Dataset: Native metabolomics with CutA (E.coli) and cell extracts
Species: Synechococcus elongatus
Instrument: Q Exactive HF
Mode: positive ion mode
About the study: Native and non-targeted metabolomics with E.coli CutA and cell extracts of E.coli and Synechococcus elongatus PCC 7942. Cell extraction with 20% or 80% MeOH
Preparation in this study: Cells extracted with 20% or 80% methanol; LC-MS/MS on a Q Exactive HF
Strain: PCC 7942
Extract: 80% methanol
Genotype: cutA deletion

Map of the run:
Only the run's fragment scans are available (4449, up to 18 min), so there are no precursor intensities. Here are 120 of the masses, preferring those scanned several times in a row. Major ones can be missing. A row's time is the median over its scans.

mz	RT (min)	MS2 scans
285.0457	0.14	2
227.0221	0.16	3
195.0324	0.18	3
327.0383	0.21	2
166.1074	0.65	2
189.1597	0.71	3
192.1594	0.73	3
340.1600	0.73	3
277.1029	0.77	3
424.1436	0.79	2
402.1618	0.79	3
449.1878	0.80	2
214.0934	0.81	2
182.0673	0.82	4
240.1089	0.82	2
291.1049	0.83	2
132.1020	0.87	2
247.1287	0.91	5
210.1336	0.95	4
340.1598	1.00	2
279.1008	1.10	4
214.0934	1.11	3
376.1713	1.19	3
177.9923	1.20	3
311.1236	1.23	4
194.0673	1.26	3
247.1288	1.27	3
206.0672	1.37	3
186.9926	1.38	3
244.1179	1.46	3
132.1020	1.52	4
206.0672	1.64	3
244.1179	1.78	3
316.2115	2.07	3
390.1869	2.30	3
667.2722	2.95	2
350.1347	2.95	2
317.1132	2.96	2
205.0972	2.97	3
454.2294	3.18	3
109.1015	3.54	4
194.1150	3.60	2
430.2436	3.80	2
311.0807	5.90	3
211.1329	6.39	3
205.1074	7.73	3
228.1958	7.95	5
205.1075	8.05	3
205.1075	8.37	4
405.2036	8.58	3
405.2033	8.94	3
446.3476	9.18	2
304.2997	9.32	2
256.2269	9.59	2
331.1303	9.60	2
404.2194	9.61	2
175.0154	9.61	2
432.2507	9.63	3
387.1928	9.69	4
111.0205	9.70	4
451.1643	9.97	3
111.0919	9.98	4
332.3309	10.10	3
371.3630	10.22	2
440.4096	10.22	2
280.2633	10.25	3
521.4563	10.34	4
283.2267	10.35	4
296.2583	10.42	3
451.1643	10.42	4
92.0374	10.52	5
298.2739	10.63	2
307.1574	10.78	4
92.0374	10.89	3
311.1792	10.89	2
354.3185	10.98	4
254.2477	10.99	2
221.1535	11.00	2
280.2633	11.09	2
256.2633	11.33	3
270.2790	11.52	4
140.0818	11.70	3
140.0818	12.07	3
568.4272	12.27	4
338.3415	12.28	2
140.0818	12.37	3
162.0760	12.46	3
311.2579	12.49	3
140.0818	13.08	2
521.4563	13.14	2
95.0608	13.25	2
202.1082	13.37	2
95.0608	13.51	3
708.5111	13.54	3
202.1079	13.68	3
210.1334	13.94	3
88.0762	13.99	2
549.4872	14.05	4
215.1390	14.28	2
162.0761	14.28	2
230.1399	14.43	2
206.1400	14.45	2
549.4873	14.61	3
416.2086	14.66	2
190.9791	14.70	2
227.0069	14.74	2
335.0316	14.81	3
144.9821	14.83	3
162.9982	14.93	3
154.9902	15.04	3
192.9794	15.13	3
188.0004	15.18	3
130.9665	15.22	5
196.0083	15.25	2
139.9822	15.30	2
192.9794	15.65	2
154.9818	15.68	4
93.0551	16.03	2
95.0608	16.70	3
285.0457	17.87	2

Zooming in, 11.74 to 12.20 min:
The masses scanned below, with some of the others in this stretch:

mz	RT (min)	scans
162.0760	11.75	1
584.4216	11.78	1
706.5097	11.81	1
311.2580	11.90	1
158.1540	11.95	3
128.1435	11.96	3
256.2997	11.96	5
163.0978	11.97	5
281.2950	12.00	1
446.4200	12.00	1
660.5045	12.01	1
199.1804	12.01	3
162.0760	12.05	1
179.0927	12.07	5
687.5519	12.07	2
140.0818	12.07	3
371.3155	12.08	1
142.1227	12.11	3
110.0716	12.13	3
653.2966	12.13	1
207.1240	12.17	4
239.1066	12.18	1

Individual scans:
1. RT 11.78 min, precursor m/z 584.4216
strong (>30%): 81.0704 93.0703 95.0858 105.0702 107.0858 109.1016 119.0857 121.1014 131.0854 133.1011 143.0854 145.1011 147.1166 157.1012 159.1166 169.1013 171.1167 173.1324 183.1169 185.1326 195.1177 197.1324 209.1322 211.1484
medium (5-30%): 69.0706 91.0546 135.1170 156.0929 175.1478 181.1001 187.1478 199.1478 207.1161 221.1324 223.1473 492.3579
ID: Fragments with one fitting formula: 173.1324 C13H17+, 171.1167 C13H15+, 169.1013 C13H13+, 157.1012 C12H13+, 145.1011 C11H13+, 143.0854 C11H11+, 135.1170 C10H15+, 133.1011 C10H13+, 131.0854 C10H11+, 121.1014 C9H13+, 119.0857 C9H11+, 109.1016 C8H13+, 107.0858 C8H11+, 105.0702 C8H9+, 95.0858 C7H11+, 93.0703 C7H9+, 91.0546 C7H7+, 81.0704 C6H9+.

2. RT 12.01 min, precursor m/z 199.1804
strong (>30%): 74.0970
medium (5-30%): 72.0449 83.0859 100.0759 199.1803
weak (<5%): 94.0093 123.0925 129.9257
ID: Likely formula C11H22N2O ([M+H]+, ion C11H23N2O+).
Possible structures for C11H22N2O [M+H]+ (probability):
20% 3-cyclohexyl-1,1-diethylurea, CCN(CC)C(=O)NC1CCCCC1
80% something else
Peak formulas, by exact mass:
m/z 199.1803 precursor
m/z 100.0759 C5H10NO+ loss of C6H13N
m/z 83.0859 C6H11+
m/z 74.0970 C4H12N+
m/z 72.0449 C3H6NO+

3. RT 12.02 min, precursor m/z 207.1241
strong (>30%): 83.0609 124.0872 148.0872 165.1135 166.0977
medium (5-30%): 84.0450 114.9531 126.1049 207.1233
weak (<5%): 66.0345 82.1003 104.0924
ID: Composition C10H15N4O+; not identified further.
Peak formulas, by exact mass:
m/z 207.1233 precursor
m/z 166.0977 C8H12N3O+ loss of C2H3N
m/z 165.1135 C8H13N4+ loss of C2H2O
m/z 148.0872 C8H10N3+ loss of C2H5NO
m/z 124.0872 C6H10N3+ loss of C4H5NO
m/z 84.0450 C4H6NO+
m/z 83.0609 C4H7N2+
m/z 66.0345 C4H4N+

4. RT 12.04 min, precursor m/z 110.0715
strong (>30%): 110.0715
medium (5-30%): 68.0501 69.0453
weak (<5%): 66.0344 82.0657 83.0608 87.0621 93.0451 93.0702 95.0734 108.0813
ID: Composition C5H8N3+; not identified further.
Peak formulas, by exact mass:
m/z 110.0715 precursor
m/z 93.0451 C5H5N2+ loss of NH3
m/z 83.0608 C4H7N2+ loss of HCN
m/z 69.0453 C3H5N2+ loss of C2H3N
m/z 68.0501 C4H6N+ loss of CH2N2
m/z 66.0344 C4H4N+ loss of CH4N2

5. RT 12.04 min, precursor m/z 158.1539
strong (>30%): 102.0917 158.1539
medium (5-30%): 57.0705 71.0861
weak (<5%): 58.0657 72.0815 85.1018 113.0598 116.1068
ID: Likely formula C9H19NO ([M+H]+, ion C9H20NO+).
Peak formulas, by exact mass:
m/z 158.1539 precursor
m/z 102.0917 C5H12NO+ loss of C4H8
m/z 85.1018 C6H13+ loss of C3H7NO
m/z 72.0815 C4H10N+ loss of C5H10O
m/z 71.0861 C5H11+ loss of C4H9NO
m/z 57.0705 C4H9+

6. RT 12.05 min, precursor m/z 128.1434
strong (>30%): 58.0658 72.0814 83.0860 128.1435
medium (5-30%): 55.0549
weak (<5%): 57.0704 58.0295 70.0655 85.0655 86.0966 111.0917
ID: Likely formula C8H17N ([M+H]+, ion C8H18N+). Class: Organonitrogen compounds.
Possible structures for C8H17N [M+H]+ (probability):
10% N-ethylhex-2-en-1-amine, CCCC=CCNCC
8% N,N,4-trimethylpent-3-en-1-amine, CC(C)=CCCN(C)C
82% something else
Peak formulas, by exact mass:
m/z 128.1435 precursor
m/z 83.0860 C6H11+ loss of C2H7N
m/z 72.0814 C4H10N+ loss of C4H8
m/z 58.0658 C3H8N+ loss of C5H10
m/z 57.0704 C4H9+ loss of C4H9N
m/z 55.0549 C4H7+ loss of C4H11N

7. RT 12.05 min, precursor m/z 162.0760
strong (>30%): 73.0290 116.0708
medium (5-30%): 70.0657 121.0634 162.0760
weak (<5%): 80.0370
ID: Composition C6H12NO4+; not identified further.
Peak formulas, by exact mass:
m/z 162.0760 precursor
m/z 116.0708 C5H10NO2+ loss of CH2O2
m/z 73.0290 C3H5O2+ loss of C3H7NO2
m/z 70.0657 C4H8N+ loss of C2H4O4

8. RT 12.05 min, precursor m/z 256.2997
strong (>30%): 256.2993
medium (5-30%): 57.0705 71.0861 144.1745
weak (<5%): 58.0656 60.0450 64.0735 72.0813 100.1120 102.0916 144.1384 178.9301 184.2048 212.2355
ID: Composition C17H38N+; not identified further.
Peak formulas, by exact mass:
m/z 256.2993 precursor
m/z 144.1745 C9H22N+
m/z 100.1120 C6H14N+
m/z 72.0813 C4H10N+
m/z 71.0861 C5H11+
m/z 58.0656 C3H8N+
m/z 57.0705 C4H9+

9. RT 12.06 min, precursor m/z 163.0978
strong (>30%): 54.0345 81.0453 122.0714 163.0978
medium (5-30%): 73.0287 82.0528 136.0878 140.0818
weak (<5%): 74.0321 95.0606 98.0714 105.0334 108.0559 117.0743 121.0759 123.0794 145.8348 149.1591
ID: Composition C8H11N4+; not identified further.
Peak formulas, by exact mass:
m/z 163.0978 precursor
m/z 136.0878 C7H10N3+ loss of HCN
m/z 122.0714 C6H8N3+ loss of C2H3N
m/z 95.0606 C5H7N2+ loss of C3H4N2
m/z 81.0453 C4H5N2+ loss of C4H6N2
m/z 54.0345 C3H4N+

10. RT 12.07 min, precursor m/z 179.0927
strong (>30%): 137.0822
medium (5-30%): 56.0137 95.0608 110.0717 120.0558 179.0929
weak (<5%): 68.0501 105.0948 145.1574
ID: Composition C8H11N4O+; not identified further.
Peak formulas, by exact mass:
m/z 179.0929 precursor
m/z 137.0822 C6H9N4+ loss of C2H2O
m/z 120.0558 C6H6N3+ loss of C2H5NO
m/z 110.0717 C5H8N3+ loss of C3H3NO
m/z 95.0608 C5H7N2+ loss of C3H4N2O
m/z 68.0501 C4H6N+
m/z 56.0137 C2H2NO+

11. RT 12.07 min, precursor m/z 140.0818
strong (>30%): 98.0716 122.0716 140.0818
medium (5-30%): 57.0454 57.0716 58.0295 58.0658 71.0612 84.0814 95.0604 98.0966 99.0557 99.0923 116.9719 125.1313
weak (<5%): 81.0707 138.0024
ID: Likely formula C6H9N3O ([M+H]+, ion C6H10N3O+).
Possible structures (probability):
7% N-(3-methyl-1H-imidazol-3-ium-5-yl)acetamide, CC(=O)Nc1c[n+](C)c[nH]1 as [M+H]+
5% 4-Amino-5-hydroxymethyl-2-methylpyrimidine, Cc1ncc(CO)c(=N)[nH]1 as [M+H]+
88% something else
Peak formulas, by exact mass:
m/z 140.0818 precursor
m/z 122.0716 C6H8N3+ loss of H2O
m/z 99.0557 C4H7N2O+ loss of C2H3N
m/z 98.0716 C4H8N3+ loss of C2H2O
m/z 95.0604 C5H7N2+ loss of CH3NO
m/z 84.0814 C5H10N+ loss of CN2O
m/z 71.0612 C3H7N2+ loss of C3H3NO
m/z 58.0658 C3H8N+ loss of C3H2N2O
m/z 58.0295 C2H4NO+ loss of C4H6N2
m/z 57.0454 C2H5N2+ loss of C4H5NO

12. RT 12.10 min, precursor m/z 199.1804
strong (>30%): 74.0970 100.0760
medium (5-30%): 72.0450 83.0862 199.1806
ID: Likely formula C11H22N2O ([M+H]+, ion C11H23N2O+). Class: Organic carbonic acids and derivatives.
Possible structures for C11H22N2O [M+H]+ (probability):
20% 3-cyclohexyl-1,1-diethylurea, CCN(CC)C(=O)NC1CCCCC1
80% something else
Peak formulas, by exact mass:
m/z 199.1806 precursor
m/z 100.0760 C5H10NO+ loss of C6H13N
m/z 83.0862 C6H11+
m/z 74.0970 C4H12N+
m/z 72.0450 C3H6NO+

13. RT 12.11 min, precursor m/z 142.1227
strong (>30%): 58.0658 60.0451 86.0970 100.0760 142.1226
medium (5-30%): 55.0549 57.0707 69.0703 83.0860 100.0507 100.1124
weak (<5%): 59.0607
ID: Composition C8H16NO+; not identified further.
Possible structures for C8H15NO [M+H]+ (probability):
14% N-(2-methylpent-4-en-2-yl)acetamide, C=CCC(C)(C)NC(C)=O
86% something else
Peak formulas, by exact mass:
m/z 142.1226 precursor
m/z 100.1124 C6H14N+ loss of C2H2O
m/z 100.0760 C5H10NO+ loss of C3H6
m/z 86.0970 C5H12N+ loss of C3H4O
m/z 83.0860 C6H11+ loss of C2H5NO
m/z 69.0703 C5H9+ loss of C3H7NO
m/z 60.0451 C2H6NO+ loss of C6H10
m/z 58.0658 C3H8N+ loss of C5H8O
m/z 57.0707 C4H9+ loss of C4H7NO
m/z 55.0549 C4H7+ loss of C4H9NO

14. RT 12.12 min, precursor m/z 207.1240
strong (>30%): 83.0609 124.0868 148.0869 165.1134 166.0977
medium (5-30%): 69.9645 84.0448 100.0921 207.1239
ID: Composition C10H15N4O+; not identified further.
Peak formulas, by exact mass:
m/z 207.1239 precursor
m/z 166.0977 C8H12N3O+ loss of C2H3N
m/z 165.1134 C8H13N4+ loss of C2H2O
m/z 148.0869 C8H10N3+ loss of C2H5NO
m/z 124.0868 C6H10N3+ loss of C4H5NO
m/z 84.0448 C4H6NO+
m/z 83.0609 C4H7N2+

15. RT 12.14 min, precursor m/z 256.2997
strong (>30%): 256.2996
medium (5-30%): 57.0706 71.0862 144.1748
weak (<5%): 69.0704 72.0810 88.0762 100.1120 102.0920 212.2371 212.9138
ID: Composition C17H38N+; not identified further.
Peak formulas, by exact mass:
m/z 256.2996 precursor
m/z 212.2371 C14H30N+ loss of C3H8
m/z 144.1748 C9H22N+
m/z 100.1120 C6H14N+
m/z 72.0810 C4H10N+
m/z 71.0862 C5H11+
m/z 69.0704 C5H9+
m/z 57.0706 C4H9+

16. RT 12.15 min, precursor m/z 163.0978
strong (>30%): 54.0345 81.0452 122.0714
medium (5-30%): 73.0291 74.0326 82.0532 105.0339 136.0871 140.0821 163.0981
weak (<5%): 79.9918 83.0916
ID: Composition C8H11N4+; not identified further.
Peak formulas, by exact mass:
m/z 163.0981 precursor
m/z 136.0871 C7H10N3+ loss of HCN
m/z 122.0714 C6H8N3+ loss of C2H3N
m/z 81.0452 C4H5N2+ loss of C4H6N2
m/z 54.0345 C3H4N+

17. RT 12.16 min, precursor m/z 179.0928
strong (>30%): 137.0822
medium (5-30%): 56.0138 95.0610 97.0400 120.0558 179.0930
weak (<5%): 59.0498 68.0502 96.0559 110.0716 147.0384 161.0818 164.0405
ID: Composition C8H11N4O+; not identified further.
Peak formulas, by exact mass:
m/z 179.0930 precursor
m/z 137.0822 C6H9N4+ loss of C2H2O
m/z 120.0558 C6H6N3+ loss of C2H5NO
m/z 97.0400 C4H5N2O+ loss of C4H6N2
m/z 95.0610 C5H7N2+ loss of C3H4N2O
m/z 68.0502 C4H6N+
m/z 56.0138 C2H2NO+

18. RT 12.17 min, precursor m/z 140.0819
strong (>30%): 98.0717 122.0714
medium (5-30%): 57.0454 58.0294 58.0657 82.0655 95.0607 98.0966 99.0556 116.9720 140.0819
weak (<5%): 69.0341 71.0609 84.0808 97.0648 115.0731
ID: Likely formula C6H9N3O ([M+H]+, ion C6H10N3O+).
Possible structures (probability):
7% N-(3-methyl-1H-imidazol-3-ium-5-yl)acetamide, CC(=O)Nc1c[n+](C)c[nH]1 as [M+H]+
5% 4-Amino-5-hydroxymethyl-2-methylpyrimidine, Cc1ncc(CO)c(=N)[nH]1 as [M+H]+
88% something else
Peak formulas, by exact mass:
m/z 140.0819 precursor
m/z 122.0714 C6H8N3+ loss of H2O
m/z 99.0556 C4H7N2O+ loss of C2H3N
m/z 98.0717 C4H8N3+ loss of C2H2O
m/z 95.0607 C5H7N2+ loss of CH3NO
m/z 84.0808 C5H10N+ loss of CN2O
m/z 82.0655 C5H8N+ loss of CH2N2O
m/z 71.0609 C3H7N2+ loss of C3H3NO
m/z 69.0341 C4H5O+ loss of C2H5N3
m/z 58.0657 C3H8N+ loss of C3H2N2O
m/z 58.0294 C2H4NO+ loss of C4H6N2
m/z 57.0454 C2H5N2+ loss of C4H5NO

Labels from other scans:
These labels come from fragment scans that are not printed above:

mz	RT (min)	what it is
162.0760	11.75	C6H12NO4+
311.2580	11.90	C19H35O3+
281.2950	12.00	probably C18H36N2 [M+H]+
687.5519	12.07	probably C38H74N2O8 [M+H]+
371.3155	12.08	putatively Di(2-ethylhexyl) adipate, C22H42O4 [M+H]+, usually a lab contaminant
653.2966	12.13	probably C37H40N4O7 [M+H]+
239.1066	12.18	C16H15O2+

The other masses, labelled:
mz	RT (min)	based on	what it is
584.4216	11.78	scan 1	not assigned
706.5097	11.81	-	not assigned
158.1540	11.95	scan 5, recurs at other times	probably C9H19NO [M+H]+ (perhaps background, or a peak's tail)
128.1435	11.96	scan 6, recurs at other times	probably C8H17N [M+H]+ (perhaps background, or a peak's tail)
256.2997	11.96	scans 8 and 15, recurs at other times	C17H38N+ (perhaps background, or a peak's tail)
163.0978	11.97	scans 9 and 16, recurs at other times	C8H11N4+ (perhaps background, or a peak's tail)
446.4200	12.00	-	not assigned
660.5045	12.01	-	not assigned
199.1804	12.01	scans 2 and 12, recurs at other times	probably C11H22N2O [M+H]+ (perhaps background, or a peak's tail)
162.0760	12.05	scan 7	C6H12NO4+
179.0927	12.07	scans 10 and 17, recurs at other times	C8H11N4O+ (perhaps background, or a peak's tail)
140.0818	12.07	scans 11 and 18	probably C6H9N3O [M+H]+
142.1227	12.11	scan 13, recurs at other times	C8H16NO+ (perhaps background, or a peak's tail)
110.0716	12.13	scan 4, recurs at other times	C5H8N3+ (perhaps background, or a peak's tail)
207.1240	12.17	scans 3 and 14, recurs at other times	C10H15N4O+ (perhaps background, or a peak's tail)